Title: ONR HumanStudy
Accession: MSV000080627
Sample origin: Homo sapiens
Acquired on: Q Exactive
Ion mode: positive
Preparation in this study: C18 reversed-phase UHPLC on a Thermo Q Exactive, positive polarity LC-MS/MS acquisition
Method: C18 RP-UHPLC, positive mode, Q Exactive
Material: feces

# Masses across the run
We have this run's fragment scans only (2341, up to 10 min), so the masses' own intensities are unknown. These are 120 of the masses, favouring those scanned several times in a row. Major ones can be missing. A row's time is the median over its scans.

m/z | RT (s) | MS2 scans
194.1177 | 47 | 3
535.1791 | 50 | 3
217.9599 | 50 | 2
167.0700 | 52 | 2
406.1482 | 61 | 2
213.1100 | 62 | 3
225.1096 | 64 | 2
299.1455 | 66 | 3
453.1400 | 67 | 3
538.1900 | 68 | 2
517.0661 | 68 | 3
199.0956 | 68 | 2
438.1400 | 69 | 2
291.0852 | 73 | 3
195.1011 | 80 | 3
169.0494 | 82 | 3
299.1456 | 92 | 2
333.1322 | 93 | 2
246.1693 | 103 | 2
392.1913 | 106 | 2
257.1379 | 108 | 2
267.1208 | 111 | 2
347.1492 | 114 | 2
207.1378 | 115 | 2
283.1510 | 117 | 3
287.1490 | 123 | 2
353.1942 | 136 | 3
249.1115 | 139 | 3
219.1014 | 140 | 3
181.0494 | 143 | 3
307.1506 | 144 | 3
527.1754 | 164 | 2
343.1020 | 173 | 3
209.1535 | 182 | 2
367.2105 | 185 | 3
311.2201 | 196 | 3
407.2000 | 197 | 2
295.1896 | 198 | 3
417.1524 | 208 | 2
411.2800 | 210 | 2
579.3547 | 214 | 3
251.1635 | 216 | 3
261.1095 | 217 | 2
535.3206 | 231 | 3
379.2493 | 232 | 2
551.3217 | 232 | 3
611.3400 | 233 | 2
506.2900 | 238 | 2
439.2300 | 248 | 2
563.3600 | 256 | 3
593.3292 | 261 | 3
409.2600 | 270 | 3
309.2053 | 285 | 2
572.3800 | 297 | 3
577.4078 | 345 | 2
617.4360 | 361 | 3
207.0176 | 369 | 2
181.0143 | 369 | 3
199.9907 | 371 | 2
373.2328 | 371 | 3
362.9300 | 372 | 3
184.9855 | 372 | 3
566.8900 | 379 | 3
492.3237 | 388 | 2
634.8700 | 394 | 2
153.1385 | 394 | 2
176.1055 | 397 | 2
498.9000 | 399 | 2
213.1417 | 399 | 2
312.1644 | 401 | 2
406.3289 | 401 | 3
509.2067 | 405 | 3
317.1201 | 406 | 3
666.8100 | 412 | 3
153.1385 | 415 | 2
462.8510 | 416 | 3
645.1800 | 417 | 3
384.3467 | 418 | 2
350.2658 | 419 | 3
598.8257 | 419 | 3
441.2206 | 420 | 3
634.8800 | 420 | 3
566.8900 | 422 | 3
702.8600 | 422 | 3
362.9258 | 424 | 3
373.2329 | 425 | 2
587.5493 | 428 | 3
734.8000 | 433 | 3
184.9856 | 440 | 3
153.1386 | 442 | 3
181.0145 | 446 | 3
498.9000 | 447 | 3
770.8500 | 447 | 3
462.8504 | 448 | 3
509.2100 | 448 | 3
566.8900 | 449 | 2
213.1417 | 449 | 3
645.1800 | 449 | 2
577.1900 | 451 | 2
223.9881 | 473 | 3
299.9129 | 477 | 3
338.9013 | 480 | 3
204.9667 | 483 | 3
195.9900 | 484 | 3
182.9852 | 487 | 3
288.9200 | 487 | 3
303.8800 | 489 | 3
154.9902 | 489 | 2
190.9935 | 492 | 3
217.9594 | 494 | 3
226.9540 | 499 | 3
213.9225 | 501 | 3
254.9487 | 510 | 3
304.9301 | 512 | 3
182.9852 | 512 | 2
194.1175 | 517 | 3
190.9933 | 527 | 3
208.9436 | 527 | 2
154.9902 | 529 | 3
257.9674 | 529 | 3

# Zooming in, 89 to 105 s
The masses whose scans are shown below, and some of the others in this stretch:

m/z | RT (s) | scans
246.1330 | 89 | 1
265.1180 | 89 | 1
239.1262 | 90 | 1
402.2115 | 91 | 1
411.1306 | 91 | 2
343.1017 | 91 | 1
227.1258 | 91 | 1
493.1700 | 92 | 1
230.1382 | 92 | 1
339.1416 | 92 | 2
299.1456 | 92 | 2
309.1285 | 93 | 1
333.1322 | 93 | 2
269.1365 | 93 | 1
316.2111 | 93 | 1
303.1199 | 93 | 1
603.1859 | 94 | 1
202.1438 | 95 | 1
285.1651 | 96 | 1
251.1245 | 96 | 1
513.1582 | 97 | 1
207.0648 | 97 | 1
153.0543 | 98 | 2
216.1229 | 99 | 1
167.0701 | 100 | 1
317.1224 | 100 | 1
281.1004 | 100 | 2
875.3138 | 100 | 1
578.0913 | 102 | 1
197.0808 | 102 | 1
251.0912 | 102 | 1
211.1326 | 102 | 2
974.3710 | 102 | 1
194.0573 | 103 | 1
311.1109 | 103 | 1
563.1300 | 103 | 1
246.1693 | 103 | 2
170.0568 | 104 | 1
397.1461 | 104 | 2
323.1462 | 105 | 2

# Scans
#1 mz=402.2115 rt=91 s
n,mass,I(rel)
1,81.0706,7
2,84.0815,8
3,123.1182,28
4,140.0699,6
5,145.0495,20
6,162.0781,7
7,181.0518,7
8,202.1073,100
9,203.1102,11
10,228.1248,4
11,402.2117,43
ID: Likely formula C19H31NO8 ([M+H]+, ion C19H32NO8+). Likely class: Carboxylic acids and derivatives.
Candidates for C19H31NO8 [M+H]+, with the chance of each:
  0.22 CC1(C)CC(OC(=O)CCC(=O)O)CC(C)(C)N1CCOC(=O)CCC(=O)O (in silico)
  0.78 not listed

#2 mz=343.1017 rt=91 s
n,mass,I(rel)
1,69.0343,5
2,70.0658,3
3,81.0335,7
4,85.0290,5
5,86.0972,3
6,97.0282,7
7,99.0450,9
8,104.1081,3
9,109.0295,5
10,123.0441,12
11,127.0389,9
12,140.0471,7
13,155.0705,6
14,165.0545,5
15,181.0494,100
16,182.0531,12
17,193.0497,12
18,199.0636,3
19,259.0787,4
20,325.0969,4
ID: Ion formula C15H19O9+; adduct and structure open.

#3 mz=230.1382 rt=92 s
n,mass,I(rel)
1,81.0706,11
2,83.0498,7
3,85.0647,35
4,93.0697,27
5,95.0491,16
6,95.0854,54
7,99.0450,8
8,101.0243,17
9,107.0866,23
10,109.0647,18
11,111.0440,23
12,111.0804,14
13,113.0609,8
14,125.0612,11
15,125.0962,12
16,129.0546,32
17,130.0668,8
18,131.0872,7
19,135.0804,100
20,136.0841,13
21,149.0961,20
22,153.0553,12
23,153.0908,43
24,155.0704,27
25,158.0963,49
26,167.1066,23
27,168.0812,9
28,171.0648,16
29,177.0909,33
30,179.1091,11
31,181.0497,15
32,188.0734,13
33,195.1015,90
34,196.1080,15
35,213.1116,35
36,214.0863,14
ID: Ion formula C11H20NO4+; adduct and structure open.

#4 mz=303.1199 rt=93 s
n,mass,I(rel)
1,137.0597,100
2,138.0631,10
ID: Likely formula C17H18O5 ([M+H]+, ion C17H19O5+).

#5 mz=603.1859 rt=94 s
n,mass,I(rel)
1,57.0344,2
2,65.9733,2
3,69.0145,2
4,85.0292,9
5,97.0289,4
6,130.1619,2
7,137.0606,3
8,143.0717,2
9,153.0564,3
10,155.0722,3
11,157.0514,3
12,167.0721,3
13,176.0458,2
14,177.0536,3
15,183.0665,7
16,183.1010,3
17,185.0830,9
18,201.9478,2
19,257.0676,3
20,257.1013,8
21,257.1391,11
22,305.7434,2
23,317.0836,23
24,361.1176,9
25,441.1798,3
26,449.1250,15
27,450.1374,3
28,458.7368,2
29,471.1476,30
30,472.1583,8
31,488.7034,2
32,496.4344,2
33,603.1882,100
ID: Losses from the precursor: C5H8O4 to 471.1476. Low-mass fragments fit 85.0292 C4H5O2+, 57.0344 C3H5O+.

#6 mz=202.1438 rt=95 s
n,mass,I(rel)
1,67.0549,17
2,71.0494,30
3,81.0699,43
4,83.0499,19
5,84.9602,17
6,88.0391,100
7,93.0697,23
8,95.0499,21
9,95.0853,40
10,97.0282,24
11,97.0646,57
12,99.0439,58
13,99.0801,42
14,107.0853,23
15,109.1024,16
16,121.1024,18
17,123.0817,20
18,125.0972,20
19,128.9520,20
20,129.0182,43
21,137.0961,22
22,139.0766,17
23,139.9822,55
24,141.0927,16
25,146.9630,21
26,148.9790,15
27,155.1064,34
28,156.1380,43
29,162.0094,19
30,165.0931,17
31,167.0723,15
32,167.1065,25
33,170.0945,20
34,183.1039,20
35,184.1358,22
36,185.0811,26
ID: Losses from the precursor: H2O + NH3 to 167.1065, CH2O2 to 156.1380. Likely formula C10H19NO3 ([M+H]+, ion C10H20NO3+).

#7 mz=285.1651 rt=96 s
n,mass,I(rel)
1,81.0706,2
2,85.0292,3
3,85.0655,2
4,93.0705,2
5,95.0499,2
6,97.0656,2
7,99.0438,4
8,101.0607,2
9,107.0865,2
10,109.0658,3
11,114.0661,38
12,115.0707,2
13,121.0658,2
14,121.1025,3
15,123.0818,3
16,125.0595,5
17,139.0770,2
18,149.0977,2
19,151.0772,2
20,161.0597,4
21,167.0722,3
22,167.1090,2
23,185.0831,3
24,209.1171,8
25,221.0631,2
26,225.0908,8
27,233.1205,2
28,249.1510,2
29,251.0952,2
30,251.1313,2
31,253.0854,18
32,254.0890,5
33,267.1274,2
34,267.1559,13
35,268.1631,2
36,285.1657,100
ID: Losses from the precursor: H2O to 267.1559. Low-mass fragments fit 109.0658 C7H9O+, 107.0865 C8H11+, 101.0607 C5H9O2+, 93.0705 C7H9+, 85.0292 C4H5O2+.

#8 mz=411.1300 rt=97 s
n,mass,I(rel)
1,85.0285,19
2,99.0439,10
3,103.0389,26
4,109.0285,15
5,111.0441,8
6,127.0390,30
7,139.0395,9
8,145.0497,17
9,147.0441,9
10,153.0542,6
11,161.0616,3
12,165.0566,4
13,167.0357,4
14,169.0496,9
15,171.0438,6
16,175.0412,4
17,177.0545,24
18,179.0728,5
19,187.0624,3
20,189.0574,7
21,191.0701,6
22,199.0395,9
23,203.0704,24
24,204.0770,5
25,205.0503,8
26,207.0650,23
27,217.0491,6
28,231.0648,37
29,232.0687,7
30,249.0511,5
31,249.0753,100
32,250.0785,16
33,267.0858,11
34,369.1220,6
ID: Ion formula C19H23O10+; adduct and structure open.

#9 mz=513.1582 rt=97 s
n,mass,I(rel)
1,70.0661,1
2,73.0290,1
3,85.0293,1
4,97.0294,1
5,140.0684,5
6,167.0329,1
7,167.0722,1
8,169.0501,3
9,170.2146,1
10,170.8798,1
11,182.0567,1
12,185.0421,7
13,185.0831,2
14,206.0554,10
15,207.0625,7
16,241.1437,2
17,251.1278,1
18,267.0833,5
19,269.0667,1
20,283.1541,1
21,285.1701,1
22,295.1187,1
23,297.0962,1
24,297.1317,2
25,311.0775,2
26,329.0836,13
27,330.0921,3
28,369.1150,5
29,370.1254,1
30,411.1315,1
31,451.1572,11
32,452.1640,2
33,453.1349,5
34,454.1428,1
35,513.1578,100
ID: Likely formula C21H30O13 ([M+Na]+, ion C21H30NaO13+).

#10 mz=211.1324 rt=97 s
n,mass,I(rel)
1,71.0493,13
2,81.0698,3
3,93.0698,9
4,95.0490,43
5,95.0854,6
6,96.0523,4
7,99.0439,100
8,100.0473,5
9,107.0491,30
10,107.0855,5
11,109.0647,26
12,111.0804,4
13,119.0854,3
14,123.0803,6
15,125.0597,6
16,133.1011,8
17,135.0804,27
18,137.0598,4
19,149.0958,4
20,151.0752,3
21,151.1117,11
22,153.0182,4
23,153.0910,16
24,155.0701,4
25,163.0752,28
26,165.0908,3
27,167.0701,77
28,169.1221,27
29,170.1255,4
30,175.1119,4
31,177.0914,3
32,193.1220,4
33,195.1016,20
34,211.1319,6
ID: Likely formula C12H18O3 ([M+H]+, ion C12H19O3+).

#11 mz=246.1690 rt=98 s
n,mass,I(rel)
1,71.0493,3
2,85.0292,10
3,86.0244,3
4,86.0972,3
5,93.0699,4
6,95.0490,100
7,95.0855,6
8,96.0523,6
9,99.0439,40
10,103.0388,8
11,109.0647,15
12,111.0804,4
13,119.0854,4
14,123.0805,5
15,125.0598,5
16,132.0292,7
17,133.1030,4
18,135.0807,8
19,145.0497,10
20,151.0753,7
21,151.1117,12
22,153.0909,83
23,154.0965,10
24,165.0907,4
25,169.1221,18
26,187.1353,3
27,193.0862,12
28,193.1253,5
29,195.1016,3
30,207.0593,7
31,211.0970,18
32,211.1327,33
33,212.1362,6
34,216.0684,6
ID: Likely formula C12H20O4 ([M+NH4]+, ion C12H24NO4+).
Candidates for C12H20O4 [M+NH4]+, with the chance of each:
  0.11 CC(=O)CCC(=O)CCCCCCC(=O)O (in silico)
  0.89 not listed

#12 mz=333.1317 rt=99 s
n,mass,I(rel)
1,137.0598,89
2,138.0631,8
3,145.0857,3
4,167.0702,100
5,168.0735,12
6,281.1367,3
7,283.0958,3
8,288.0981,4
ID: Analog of Epiafzelechin Trimethyl Ether (COc1ccc(C2Oc3cc(OC)cc(OC)c3CC2O)cc1); mass difference +15.9949, +O. So [M+H]+ of C18H20O6. The formula is firmer than the structure.

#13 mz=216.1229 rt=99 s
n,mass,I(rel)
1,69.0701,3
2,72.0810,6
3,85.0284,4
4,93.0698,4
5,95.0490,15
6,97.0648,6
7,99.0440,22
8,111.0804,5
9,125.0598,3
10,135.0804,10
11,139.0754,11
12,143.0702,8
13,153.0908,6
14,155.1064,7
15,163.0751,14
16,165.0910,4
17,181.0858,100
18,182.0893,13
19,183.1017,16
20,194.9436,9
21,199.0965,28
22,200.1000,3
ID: Likely formula C10H14O4 ([M+NH4]+, ion C10H18NO4+).
Candidates for C10H14O4 [M+NH4]+, with the chance of each:
  0.41 1-(2-methyl-5-oxooxolan-2-yl)pentane-1,4-dione, CC(=O)CCC(=O)C1(C)CCC(=O)O1
  0.15 5-methyl-5-[(5-oxooxolan-2-yl)methyl]oxolan-2-one, CC1(CC2CCC(=O)O2)CCC(=O)O1
  0.05 Cephalosporolide F, CC1CCC2(CC3OC(=O)CC3O2)O1
  0.39 not listed

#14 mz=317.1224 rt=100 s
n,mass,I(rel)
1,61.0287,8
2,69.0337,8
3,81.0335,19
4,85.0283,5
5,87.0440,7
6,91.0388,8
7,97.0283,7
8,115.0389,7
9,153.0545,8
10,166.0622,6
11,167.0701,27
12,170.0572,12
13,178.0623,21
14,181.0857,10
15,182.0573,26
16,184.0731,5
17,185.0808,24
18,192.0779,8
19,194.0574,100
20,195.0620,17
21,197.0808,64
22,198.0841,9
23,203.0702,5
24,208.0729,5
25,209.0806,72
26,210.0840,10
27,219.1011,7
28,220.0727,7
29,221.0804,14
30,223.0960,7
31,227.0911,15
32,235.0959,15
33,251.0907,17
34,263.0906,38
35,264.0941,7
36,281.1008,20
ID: Likely formula C14H20O8 ([M+H]+, ion C14H21O8+).

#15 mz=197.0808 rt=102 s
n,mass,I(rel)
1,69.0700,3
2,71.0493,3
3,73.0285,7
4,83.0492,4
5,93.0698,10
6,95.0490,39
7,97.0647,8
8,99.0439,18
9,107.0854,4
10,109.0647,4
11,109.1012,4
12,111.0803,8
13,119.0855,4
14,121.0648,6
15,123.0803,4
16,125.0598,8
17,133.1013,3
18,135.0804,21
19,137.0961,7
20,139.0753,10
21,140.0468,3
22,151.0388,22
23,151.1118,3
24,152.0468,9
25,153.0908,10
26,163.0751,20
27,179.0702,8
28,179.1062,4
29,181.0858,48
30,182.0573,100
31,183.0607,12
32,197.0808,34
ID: Likely formula C10H12O4 ([M+H]+, ion C10H13O4+).

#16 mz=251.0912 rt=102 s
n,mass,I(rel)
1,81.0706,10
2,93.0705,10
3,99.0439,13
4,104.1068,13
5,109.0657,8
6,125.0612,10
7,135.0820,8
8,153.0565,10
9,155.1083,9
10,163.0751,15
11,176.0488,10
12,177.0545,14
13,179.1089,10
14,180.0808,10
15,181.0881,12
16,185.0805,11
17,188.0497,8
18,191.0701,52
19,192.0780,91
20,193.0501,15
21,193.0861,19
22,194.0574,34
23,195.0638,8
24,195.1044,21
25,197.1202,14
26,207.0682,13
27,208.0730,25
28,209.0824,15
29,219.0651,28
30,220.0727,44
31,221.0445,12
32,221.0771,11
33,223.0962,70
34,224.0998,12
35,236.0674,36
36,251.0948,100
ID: Ion formula C13H15O5+; adduct and structure open.

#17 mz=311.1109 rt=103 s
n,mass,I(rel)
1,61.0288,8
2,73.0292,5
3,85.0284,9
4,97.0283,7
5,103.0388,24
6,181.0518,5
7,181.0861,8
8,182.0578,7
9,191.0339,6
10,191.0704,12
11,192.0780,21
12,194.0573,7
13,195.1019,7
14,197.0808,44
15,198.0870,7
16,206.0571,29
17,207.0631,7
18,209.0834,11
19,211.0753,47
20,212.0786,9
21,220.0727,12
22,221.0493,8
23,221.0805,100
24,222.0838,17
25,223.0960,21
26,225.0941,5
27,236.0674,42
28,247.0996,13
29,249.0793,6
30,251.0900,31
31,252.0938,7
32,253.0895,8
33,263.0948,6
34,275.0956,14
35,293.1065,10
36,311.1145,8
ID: Ion formula C15H19O7+; adduct and structure open.

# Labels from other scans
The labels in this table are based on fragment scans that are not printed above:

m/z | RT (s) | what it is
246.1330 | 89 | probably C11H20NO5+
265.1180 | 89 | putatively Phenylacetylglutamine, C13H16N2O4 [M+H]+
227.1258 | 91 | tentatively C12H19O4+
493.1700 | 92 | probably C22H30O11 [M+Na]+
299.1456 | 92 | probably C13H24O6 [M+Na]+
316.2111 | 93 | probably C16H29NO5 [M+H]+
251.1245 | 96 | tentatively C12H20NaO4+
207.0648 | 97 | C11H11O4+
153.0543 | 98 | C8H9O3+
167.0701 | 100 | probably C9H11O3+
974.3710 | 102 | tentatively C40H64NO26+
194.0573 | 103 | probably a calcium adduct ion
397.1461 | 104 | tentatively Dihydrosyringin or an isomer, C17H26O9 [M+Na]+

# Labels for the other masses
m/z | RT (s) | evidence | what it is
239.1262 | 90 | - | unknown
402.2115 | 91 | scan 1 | probably C19H31NO8 [M+H]+
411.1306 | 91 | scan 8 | C19H23O10+
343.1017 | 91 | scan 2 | C15H19O9+
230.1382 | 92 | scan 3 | C11H20NO4+
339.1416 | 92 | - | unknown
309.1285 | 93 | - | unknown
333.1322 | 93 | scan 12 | probably C18H20O6 [M+H]+
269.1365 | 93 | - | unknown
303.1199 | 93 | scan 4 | probably C17H18O5 [M+H]+
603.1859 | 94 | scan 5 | unknown
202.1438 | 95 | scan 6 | probably C10H19NO3 [M+H]+
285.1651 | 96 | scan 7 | unknown
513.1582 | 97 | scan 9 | probably C21H30O13 [M+Na]+
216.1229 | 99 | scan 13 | probably C10H14O4 [M+NH4]+
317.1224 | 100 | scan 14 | probably C14H20O8 [M+H]+
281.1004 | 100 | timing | probably [M+H-2H2O]+ of the molecule that gives 317.1224 (C14H20O8)
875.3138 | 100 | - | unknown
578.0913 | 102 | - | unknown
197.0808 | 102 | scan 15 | probably C10H12O4 [M+H]+
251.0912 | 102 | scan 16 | C13H15O5+
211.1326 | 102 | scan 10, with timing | probably [M+H-H2O]+ of the molecule that gives 246.1693 (C12H20O4)
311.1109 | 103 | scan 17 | C15H19O7+
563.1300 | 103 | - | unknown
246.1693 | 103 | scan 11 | probably C12H20O4 [M+NH4]+
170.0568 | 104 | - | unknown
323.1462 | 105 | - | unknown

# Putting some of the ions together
- At 100 s, 2 masses probably come from one molecule, C14H20O8: 317.1224 [M+H]+ and 281.1004 [M+H-2H2O]+.
- At 103 s, 2 masses probably come from one molecule, C12H20O4: 246.1693 [M+NH4]+ and 211.1326 [M+H-H2O]+.